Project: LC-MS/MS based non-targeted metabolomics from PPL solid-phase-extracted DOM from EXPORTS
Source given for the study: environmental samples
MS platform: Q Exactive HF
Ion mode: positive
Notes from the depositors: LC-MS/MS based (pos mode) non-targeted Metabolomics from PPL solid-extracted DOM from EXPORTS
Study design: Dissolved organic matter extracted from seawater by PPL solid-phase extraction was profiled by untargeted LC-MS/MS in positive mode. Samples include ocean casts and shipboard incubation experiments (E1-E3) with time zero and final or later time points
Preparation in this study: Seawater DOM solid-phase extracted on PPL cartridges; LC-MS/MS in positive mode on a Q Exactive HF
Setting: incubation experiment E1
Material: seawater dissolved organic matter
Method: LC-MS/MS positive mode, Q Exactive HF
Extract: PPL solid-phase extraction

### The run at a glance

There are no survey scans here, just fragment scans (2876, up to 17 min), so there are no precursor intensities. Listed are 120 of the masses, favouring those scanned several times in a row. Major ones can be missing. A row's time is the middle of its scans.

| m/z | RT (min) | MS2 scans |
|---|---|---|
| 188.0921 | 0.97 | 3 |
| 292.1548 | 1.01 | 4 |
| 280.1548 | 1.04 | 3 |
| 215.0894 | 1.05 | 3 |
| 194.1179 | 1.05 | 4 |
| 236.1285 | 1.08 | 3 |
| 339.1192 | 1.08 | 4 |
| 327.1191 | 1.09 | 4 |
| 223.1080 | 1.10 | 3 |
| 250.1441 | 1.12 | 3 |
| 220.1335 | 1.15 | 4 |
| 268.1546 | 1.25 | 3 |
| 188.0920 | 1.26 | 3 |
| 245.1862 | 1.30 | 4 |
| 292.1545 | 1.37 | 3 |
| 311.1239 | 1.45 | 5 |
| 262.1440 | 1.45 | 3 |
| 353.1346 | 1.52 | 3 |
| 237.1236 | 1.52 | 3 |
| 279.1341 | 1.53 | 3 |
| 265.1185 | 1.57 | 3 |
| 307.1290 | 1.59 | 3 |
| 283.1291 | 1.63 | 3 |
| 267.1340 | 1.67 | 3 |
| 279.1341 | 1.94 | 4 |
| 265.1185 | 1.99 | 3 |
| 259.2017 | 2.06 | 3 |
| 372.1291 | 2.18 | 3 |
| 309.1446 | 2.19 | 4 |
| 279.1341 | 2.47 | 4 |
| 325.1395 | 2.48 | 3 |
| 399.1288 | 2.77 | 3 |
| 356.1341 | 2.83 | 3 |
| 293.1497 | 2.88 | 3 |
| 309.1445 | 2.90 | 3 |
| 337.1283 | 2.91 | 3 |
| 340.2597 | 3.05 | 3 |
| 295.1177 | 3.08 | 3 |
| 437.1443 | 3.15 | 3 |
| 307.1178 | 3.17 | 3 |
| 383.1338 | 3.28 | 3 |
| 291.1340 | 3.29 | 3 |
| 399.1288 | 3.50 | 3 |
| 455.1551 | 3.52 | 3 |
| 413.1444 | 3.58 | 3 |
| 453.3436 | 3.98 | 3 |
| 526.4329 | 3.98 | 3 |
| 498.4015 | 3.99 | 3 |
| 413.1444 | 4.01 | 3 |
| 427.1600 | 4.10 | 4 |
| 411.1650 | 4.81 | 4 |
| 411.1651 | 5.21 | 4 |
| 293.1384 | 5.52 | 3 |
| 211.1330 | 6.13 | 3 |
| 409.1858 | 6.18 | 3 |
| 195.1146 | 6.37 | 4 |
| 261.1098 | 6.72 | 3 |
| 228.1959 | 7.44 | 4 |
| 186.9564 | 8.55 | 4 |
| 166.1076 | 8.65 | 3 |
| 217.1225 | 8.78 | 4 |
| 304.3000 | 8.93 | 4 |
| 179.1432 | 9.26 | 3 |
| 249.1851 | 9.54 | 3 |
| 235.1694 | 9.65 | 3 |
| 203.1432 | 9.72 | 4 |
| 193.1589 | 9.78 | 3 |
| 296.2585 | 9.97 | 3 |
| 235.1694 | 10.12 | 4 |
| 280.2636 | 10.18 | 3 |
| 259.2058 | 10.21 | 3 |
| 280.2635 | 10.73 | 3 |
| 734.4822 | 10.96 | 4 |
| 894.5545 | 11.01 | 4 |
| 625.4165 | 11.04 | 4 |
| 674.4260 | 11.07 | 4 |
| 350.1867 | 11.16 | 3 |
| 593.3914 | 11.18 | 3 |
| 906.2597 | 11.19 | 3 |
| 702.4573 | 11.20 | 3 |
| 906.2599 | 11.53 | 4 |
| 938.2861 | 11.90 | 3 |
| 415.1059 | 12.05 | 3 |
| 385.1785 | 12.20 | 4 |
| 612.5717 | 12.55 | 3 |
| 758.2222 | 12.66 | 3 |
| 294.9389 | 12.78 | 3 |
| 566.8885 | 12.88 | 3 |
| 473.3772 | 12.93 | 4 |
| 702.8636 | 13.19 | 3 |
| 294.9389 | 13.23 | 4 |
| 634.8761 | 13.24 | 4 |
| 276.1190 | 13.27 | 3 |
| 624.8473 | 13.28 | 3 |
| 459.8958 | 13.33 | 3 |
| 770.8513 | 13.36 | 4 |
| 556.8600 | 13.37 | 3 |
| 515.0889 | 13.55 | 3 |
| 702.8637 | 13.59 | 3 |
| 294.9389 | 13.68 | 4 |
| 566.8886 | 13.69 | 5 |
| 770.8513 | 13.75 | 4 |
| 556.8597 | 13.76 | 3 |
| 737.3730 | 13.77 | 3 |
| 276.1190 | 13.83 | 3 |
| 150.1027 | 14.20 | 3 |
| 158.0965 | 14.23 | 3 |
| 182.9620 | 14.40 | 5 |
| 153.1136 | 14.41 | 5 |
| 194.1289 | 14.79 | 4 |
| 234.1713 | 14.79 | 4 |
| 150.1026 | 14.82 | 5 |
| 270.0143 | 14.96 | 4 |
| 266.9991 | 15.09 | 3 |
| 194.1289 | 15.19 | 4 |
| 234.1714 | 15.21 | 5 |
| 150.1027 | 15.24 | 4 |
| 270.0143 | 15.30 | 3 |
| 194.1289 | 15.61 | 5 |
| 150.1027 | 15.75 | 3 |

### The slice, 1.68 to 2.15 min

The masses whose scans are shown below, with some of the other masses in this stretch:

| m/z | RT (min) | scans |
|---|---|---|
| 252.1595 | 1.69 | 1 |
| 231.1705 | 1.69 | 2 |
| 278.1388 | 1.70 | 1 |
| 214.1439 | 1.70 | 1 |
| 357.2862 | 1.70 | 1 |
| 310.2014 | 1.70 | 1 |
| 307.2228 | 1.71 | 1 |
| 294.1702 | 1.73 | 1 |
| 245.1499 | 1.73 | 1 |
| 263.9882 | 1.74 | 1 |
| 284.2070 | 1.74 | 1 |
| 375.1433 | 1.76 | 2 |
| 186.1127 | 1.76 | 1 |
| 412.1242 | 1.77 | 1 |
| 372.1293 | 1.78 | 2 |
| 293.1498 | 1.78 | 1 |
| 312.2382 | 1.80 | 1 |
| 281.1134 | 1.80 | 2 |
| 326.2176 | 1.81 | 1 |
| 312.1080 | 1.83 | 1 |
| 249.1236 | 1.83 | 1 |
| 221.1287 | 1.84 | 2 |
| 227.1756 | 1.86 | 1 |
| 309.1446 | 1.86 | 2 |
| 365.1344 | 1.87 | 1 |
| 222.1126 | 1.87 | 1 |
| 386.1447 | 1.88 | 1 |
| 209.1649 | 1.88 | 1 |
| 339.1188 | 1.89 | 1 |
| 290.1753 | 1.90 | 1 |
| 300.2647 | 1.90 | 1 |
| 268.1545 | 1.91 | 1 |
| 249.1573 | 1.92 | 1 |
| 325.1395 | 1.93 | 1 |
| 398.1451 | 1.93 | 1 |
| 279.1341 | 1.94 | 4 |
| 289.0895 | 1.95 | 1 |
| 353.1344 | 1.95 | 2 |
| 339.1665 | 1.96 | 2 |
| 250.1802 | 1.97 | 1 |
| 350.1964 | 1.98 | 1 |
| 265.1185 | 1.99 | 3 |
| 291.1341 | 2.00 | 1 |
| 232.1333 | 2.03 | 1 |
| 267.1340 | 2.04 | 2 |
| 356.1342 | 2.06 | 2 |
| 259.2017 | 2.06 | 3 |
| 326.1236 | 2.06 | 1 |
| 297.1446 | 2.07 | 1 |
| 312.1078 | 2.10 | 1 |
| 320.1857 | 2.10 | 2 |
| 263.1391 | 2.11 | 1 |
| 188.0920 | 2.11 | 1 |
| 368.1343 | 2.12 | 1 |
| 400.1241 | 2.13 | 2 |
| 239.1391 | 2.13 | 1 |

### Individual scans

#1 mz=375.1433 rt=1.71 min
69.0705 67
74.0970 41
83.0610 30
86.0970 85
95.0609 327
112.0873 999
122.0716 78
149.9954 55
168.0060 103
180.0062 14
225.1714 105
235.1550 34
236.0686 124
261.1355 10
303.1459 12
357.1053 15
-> Low-mass fragments fit 122.0716 C6H8N3+, 112.0873 C5H10N3+, 95.0609 C5H7N2+, 86.0970 C5H12N+, 69.0705 C5H9+. No confident formula. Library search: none.

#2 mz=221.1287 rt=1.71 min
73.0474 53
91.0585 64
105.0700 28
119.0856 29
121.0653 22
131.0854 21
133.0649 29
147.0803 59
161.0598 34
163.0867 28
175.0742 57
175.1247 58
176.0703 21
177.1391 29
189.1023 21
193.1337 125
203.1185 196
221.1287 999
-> Composition C12H17N2O2+; not identified further. Estimated probability 0.98.
Peak formulas, by exact mass:
- 105.0700: C8H9+
- 119.0856: C9H11+
- 121.0653: C8H9O+
- 131.0854: C10H11+
- 133.0649: C9H9O+
- 147.0803: C10H11O+
- 161.0598: C10H9O2+
- 163.0867: C9H11N2O+
- 176.0703: C10H10NO2+
- 177.1391: C11H17N2+
- 189.1023: C11H13N2O+
- 193.1337: C11H17N2O+
- 203.1185: C12H15N2O+
- 221.1287: C12H17N2O2+ precursor

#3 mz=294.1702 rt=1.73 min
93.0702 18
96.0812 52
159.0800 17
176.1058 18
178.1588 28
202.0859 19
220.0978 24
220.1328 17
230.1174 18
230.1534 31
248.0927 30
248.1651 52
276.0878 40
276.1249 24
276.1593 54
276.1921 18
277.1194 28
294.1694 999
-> Composition C16H24NO4+; not identified further.

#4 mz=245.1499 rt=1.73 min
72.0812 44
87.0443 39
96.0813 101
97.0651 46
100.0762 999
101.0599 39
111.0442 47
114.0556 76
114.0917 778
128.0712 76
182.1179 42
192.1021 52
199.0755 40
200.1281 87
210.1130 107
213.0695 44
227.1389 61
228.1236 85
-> Composition C11H21N2O4+; not identified further. Estimated probability 0.94.
Peak formulas, by exact mass:
- 72.0812: C4H10N+
- 96.0813: C6H10N+
- 97.0651: C6H9O+
- 100.0762: C5H10NO+
- 111.0442: C6H7O2+
- 114.0556: C5H8NO2+
- 114.0917: C6H12NO+
- 128.0712: C6H10NO2+
- 182.1179: C10H16NO2+
- 192.1021: C11H14NO2+
- 200.1281: C10H18NO3+
- 210.1130: C11H16NO3+
- 227.1389: C11H19N2O3+
- 228.1236: C11H18NO4+

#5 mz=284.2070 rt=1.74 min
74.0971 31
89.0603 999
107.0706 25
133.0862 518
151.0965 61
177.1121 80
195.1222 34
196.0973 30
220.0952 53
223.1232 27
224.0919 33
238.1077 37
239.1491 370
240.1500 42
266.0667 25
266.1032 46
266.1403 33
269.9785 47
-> C12H30NO6+; most likely C12H26O6 as [M+NH4]+. No structure assigned. Estimated probability 0.90. Class: Organooxygen compounds.
Chance of each structure for C12H26O6 [M+NH4]+:
- 3,6,9,12,15-Pentaoxaheptadecan-1-ol, CCOCCOCCOCCOCCOCCO (0.41)
- none of these (0.59)
Peak formulas, by exact mass:
- 89.0603: C4H9O2+
- 133.0862: C6H13O3+
- 151.0965: C6H15O4+
- 239.1491: C10H23O6+

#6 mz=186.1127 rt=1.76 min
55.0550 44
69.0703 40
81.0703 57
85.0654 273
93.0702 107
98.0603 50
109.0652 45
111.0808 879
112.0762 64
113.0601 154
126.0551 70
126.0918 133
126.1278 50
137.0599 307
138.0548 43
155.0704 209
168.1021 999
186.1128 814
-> Composition C9H16NO3+; not identified further. Estimated probability 1.00.
Peak formulas, by exact mass:
- 55.0550: C4H7+
- 69.0703: C5H9+
- 81.0703: C6H9+
- 85.0654: C5H9O+
- 93.0702: C7H9+
- 98.0603: C5H8NO+
- 109.0652: C7H9O+
- 111.0808: C7H11O+
- 112.0762: C6H10NO+
- 113.0601: C6H9O2+
- 126.0551: C6H8NO2+
- 126.0918: C7H12NO+
- 137.0599: C8H9O2+
- 138.0548: C7H8NO2+
- 155.0704: C8H11O3+
- 168.1021: C9H14NO2+
- 186.1128: C9H16NO3+ precursor

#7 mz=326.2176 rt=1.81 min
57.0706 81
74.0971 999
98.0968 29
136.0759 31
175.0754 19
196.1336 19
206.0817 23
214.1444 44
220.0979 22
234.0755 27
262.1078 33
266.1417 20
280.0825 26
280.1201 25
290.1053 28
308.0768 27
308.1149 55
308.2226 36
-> Low-mass fragments fit 74.0971 C4H12N+. Ranked ion formulas (unconfirmed): C14H32NO7+ 0.44. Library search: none.

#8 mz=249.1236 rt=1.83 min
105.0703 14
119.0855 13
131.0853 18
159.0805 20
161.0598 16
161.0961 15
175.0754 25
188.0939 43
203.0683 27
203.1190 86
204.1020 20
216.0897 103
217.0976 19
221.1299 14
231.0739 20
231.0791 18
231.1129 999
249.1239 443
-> C13H17N2O3+; most likely C13H16N2O3 as [M+H]+. No structure assigned. Estimated probability 0.72.
Peak formulas, by exact mass:
- 203.1190: C12H15N2O+
- 216.0897: C12H12N2O2+•
- 231.1129: C13H15N2O2+
- 249.1239: C13H17N2O3+ precursor

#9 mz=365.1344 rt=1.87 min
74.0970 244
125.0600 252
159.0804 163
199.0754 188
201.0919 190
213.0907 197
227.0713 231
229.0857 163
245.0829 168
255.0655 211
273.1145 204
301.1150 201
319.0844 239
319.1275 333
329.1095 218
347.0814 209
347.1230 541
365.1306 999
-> Low-mass fragments fit 125.0600 C7H9O2+, 74.0970 C4H12N+. No confident formula. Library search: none.

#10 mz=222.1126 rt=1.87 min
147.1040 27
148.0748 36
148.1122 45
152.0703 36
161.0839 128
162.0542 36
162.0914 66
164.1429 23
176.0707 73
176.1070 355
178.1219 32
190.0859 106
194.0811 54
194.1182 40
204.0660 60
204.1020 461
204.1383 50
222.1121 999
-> C12H16NO3+; most likely C12H15NO3 as [M+H]+. No structure assigned. Estimated probability 0.89.
Peak formulas, by exact mass:
- 148.1122: C10H14N+
- 152.0703: C8H10NO2+
- 161.0839: C10H11NO+•
- 162.0914: C10H12NO+
- 176.0707: C10H10NO2+
- 176.1070: C11H14NO+
- 194.0811: C10H12NO3+
- 194.1182: C11H16NO2+
- 204.1020: C12H14NO2+
- 222.1121: C12H16NO3+ precursor

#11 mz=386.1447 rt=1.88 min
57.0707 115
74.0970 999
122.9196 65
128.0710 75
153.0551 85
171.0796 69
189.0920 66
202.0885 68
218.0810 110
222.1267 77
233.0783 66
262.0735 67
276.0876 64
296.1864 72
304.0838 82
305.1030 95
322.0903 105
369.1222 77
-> Ion formula probably C17H24NO9+. Estimated probability 0.60.
Peak formulas, by exact mass:
- 57.0707: C4H9+
- 74.0970: C4H12N+
- 128.0710: C6H10NO2+
- 153.0551: C8H9O3+
- 189.0920: C12H13O2+
- 218.0810: C12H12NO3+
- 276.0876: C14H14NO5+
- 305.1030: C16H17O6+

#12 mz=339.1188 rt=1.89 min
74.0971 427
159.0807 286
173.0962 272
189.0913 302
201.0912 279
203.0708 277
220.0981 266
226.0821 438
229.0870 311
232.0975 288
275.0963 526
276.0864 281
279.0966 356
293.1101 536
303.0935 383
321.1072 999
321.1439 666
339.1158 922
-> Ion formula probably C15H19N2O7+. This scan alone may not settle the call. Estimated probability 0.85.
Chance of each structure for C15H18N2O7 [M+H]+:
- COc1cc(N2C(=O)NC(CCC(=O)O)C2=O)cc(OC)c1OC (0.10)
- none of these (0.90)
Peak formulas, by exact mass:
- 74.0971: C4H12N+
- 159.0807: C11H11O+
- 173.0962: C12H13O+
- 189.0913: C12H13O2+
- 201.0912: C13H13O2+
- 203.0708: C12H11O3+
- 220.0981: C12H14NO3+
- 229.0870: C14H13O3+
- 232.0975: C13H14NO3+

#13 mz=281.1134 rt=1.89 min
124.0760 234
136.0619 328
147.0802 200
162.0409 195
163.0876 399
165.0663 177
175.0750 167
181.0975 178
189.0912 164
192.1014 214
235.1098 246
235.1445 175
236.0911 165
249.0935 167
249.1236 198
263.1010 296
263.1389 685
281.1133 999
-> Ion formula probably C13H17N2O5+. Estimated probability 0.60.
Peak formulas, by exact mass:
- 124.0760: C7H10NO+
- 147.0802: C10H11O+
- 162.0409: C5H8NO5+
- 163.0876: C9H11N2O+
- 165.0663: C8H9N2O2+
- 181.0975: C9H13N2O2+
- 189.0912: C12H13O2+
- 281.1133: C13H17N2O5+ precursor

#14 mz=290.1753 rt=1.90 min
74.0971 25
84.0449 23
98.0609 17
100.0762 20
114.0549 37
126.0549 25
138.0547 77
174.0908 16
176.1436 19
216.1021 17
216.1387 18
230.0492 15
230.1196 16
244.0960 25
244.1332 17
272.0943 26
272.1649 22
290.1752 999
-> Composition C17H24NO3+; not identified further. Estimated probability 0.93.
Peak formulas, by exact mass:
- 74.0971: C4H12N+
- 84.0449: C4H6NO+
- 98.0609: C5H8NO+
- 100.0762: C5H10NO+
- 114.0549: C5H8NO2+
- 126.0549: C6H8NO2+
- 138.0547: C7H8NO2+
- 176.1436: C12H18N+
- 216.1021: C13H14NO2+
- 216.1387: C14H18NO+
- 244.1332: C15H18NO2+
- 272.1649: C17H22NO2+
- 290.1752: C17H24NO3+ precursor

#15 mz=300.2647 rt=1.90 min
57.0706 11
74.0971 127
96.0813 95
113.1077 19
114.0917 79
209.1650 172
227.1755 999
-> Ion formula probably C16H34N3O2+. Estimated probability 0.67.
Peak formulas, by exact mass:
- 74.0971: C4H12N+
- 96.0813: C6H10N+
- 114.0917: C6H12NO+
- 227.1755: C12H23N2O2+

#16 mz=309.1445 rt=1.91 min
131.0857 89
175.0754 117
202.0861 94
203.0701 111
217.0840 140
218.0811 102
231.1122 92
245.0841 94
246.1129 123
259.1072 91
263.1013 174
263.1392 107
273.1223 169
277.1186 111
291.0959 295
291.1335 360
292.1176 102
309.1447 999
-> C15H21N2O5+; most likely C15H20N2O5 as [M+H]+. No structure assigned. This scan alone may not settle the call. Estimated probability 0.74.
Peak formulas, by exact mass:
- 131.0857: C10H11+
- 175.0754: C11H11O2+
- 202.0861: C12H12NO2+
- 203.0701: C12H11O3+
- 218.0811: C12H12NO3+
- 246.1129: C14H16NO3+
- 263.1392: C14H19N2O3+
- 277.1186: C14H17N2O4+
- 309.1447: C15H21N2O5+ precursor

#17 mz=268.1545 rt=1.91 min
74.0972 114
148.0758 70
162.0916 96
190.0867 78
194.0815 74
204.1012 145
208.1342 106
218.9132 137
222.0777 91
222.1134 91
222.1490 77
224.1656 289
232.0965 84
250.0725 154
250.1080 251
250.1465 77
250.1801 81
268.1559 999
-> Composition C14H22NO4+; not identified further. Estimated probability 0.99.
Peak formulas, by exact mass:
- 74.0972: C4H12N+
- 148.0758: C9H10NO+
- 162.0916: C10H12NO+
- 190.0867: C11H12NO2+
- 194.0815: C10H12NO3+
- 208.1342: C12H18NO2+
- 222.1134: C12H16NO3+
- 222.1490: C13H20NO2+
- 224.1656: C13H22NO2+
- 268.1559: C14H22NO4+ precursor

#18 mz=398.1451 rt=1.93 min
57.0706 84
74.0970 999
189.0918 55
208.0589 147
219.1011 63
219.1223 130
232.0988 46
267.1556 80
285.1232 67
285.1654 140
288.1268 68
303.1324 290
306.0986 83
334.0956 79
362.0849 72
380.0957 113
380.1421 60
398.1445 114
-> Ion formula probably C18H24NO9+. Another ion of the same compound would help confirm this. Estimated probability 0.59.
Peak formulas, by exact mass:
- 57.0706: C4H9+
- 74.0970: C4H12N+
- 189.0918: C12H13O2+
- 303.1324: C13H21NO7+•
- 306.0986: C15H16NO6+
- 398.1445: C18H24NO9+ precursor

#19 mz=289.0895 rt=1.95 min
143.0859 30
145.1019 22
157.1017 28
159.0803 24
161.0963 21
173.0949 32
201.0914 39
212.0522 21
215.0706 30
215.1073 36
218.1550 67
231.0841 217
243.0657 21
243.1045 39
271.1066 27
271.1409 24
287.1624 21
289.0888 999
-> Low-mass fragments fit 161.0963 C11H13O+, 157.1017 C12H13+, 145.1019 C11H13+, 143.0859 C11H11+. No confident formula. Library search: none.

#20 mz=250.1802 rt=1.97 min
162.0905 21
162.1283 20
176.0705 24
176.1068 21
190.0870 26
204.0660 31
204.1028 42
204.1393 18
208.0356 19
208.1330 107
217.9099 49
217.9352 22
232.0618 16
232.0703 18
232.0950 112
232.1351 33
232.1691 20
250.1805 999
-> C15H24NO2+; most likely C15H23NO2 as [M+H]+. No structure assigned.

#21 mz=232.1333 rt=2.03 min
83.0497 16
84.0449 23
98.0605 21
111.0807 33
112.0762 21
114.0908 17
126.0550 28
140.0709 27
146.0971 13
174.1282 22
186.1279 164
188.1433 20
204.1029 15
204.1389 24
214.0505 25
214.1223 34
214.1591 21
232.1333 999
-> Composition C14H18NO2+; not identified further. Estimated probability 1.00.
Peak formulas, by exact mass:
- 83.0497: C5H7O+
- 84.0449: C4H6NO+
- 98.0605: C5H8NO+
- 111.0807: C7H11O+
- 112.0762: C6H10NO+
- 114.0908: C6H12NO+
- 126.0550: C6H8NO2+
- 140.0709: C7H10NO2+
- 146.0971: C10H12N+
- 174.1282: C12H16N+
- 186.1279: C13H16N+
- 188.1433: C13H18N+
- 204.1029: C12H14NO2+
- 204.1389: C13H18NO+
- 232.1333: C14H18NO2+ precursor

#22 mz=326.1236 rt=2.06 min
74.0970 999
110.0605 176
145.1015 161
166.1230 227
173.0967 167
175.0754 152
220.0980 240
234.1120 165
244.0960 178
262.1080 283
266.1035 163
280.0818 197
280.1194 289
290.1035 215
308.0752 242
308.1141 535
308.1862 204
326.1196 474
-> C15H20NO7+; most likely C15H19NO7 as [M+H]+. No structure assigned. Estimated probability 0.84.
Peak formulas, by exact mass:
- 74.0970: C4H12N+
- 110.0605: C6H8NO+
- 145.1015: C11H13+
- 166.1230: C10H16NO+
- 173.0967: C12H13O+
- 175.0754: C11H11O2+
- 220.0980: C12H14NO3+
- 262.1080: C14H16NO4+
- 266.1035: C13H16NO5+
- 280.0818: C13H14NO6+
- 280.1194: C14H18NO5+
- 290.1035: C15H16NO5+
- 308.1141: C15H18NO6+

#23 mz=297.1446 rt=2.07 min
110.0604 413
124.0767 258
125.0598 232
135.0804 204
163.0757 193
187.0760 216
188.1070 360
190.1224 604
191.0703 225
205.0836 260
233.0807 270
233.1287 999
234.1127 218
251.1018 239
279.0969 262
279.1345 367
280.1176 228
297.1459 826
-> Composition C14H21N2O5+; not identified further. Estimated probability 0.97.
Peak formulas, by exact mass:
- 110.0604: C6H8NO+
- 124.0767: C7H10NO+
- 125.0598: C7H9O2+
- 135.0804: C9H11O+
- 163.0757: C10H11O2+
- 187.0760: C12H11O2+
- 188.1070: C12H14NO+
- 190.1224: C12H16NO+
- 191.0703: C11H11O3+
- 205.0836: C7H13N2O5+
- 233.1287: C13H17N2O2+
- 234.1127: C13H16NO3+
- 279.1345: C14H19N2O4+
- 297.1459: C14H21N2O5+ precursor

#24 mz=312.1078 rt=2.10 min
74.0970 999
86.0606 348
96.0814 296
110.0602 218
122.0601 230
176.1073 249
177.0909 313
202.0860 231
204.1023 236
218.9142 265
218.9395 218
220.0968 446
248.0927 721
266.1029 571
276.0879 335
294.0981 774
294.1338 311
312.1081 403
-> Composition C14H18NO7+; not identified further. Estimated probability 1.00.
Peak formulas, by exact mass:
- 74.0970: C4H12N+
- 86.0606: C4H8NO+
- 96.0814: C6H10N+
- 110.0602: C6H8NO+
- 122.0601: C7H8NO+
- 176.1073: C11H14NO+
- 177.0909: C11H13O2+
- 202.0860: C12H12NO2+
- 204.1023: C12H14NO2+
- 220.0968: C12H14NO3+
- 248.0927: C13H14NO4+
- 266.1029: C13H16NO5+
- 276.0879: C14H14NO5+
- 294.0981: C14H16NO6+
- 312.1081: C14H18NO7+ precursor

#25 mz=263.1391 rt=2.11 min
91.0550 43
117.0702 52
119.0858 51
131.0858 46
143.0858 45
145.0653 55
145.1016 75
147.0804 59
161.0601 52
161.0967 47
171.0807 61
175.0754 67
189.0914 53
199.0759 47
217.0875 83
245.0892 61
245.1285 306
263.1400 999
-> Composition C14H19N2O3+; not identified further. Estimated probability 0.98.
Peak formulas, by exact mass:
- 91.0550: C7H7+
- 117.0702: C9H9+
- 119.0858: C9H11+
- 131.0858: C10H11+
- 143.0858: C11H11+
- 145.0653: C10H9O+
- 145.1016: C11H13+
- 147.0804: C10H11O+
- 161.0601: C10H9O2+
- 161.0967: C11H13O+
- 171.0807: C12H11O+
- 175.0754: C11H11O2+
- 189.0914: C12H13O2+
- 199.0759: C13H11O2+
- 217.0875: C13H13O3+
- 245.1285: C14H17N2O2+
- 263.1400: C14H19N2O3+ precursor

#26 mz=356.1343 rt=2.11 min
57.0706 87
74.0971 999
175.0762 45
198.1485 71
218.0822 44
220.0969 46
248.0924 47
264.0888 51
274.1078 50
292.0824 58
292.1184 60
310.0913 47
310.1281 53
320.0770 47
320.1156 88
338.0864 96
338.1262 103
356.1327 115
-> Composition C16H22NO8+; not identified further. Estimated probability 0.94.
Peak formulas, by exact mass:
- 57.0706: C4H9+
- 74.0971: C4H12N+
- 175.0762: C11H11O2+
- 218.0822: C12H12NO3+
- 220.0969: C12H14NO3+
- 248.0924: C13H14NO4+
- 274.1078: C15H16NO4+
- 292.0824: C14H14NO6+
- 292.1184: C15H18NO5+
- 356.1327: C16H22NO8+ precursor

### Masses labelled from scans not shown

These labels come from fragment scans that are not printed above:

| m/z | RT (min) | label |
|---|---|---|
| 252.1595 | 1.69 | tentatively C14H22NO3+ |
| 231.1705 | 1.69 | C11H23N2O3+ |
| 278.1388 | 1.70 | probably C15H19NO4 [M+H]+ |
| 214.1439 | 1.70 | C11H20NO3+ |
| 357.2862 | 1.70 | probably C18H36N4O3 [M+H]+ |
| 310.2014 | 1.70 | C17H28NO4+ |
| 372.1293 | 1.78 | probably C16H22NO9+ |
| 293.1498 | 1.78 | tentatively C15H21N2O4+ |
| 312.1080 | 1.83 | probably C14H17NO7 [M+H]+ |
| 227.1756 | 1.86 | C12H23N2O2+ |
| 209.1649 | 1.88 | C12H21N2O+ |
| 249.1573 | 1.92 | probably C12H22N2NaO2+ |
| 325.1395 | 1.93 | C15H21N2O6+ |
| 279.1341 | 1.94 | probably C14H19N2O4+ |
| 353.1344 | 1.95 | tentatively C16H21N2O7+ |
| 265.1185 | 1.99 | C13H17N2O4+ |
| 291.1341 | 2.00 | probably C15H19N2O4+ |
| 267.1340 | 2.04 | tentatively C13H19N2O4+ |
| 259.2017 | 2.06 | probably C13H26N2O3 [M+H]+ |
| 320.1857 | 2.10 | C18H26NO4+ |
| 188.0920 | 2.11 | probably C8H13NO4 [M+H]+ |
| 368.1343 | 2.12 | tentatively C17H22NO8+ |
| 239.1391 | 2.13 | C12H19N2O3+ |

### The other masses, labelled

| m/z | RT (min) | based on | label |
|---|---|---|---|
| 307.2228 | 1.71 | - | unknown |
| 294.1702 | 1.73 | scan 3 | probably C16H24NO4+ |
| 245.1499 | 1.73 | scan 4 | C11H21N2O4+ |
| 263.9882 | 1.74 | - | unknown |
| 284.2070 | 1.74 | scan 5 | probably C12H26O6 [M+NH4]+, in a PEG-type series, so probably a contaminant |
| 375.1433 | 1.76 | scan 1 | unknown |
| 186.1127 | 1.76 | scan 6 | C9H16NO3+ |
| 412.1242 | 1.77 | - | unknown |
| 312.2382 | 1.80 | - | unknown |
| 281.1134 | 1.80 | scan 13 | tentatively C13H17N2O5+ |
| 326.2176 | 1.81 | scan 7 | unknown |
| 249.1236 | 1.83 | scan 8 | probably C13H16N2O3 [M+H]+ |
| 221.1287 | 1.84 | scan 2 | C12H17N2O2+ |
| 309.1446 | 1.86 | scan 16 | probably C15H20N2O5 [M+H]+ |
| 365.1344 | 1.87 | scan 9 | unknown |
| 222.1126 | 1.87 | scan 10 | probably C12H15NO3 [M+H]+ |
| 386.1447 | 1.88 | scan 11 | tentatively C17H24NO9+ |
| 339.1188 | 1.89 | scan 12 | tentatively C15H19N2O7+ |
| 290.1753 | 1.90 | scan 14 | C17H24NO3+ |
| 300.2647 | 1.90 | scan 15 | tentatively C16H34N3O2+ |
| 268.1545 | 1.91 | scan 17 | C14H22NO4+ |
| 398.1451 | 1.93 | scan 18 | tentatively C18H24NO9+ |
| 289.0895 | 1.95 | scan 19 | unknown |
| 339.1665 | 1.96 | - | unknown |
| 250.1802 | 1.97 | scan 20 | probably C15H23NO2 [M+H]+ |
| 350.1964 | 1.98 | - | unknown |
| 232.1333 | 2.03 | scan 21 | C14H18NO2+ |
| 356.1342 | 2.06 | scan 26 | C16H22NO8+ |
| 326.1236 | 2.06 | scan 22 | probably C15H19NO7 [M+H]+ |
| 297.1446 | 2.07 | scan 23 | C14H21N2O5+ |
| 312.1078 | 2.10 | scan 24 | C14H18NO7+ |
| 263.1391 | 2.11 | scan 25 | C14H19N2O3+ |
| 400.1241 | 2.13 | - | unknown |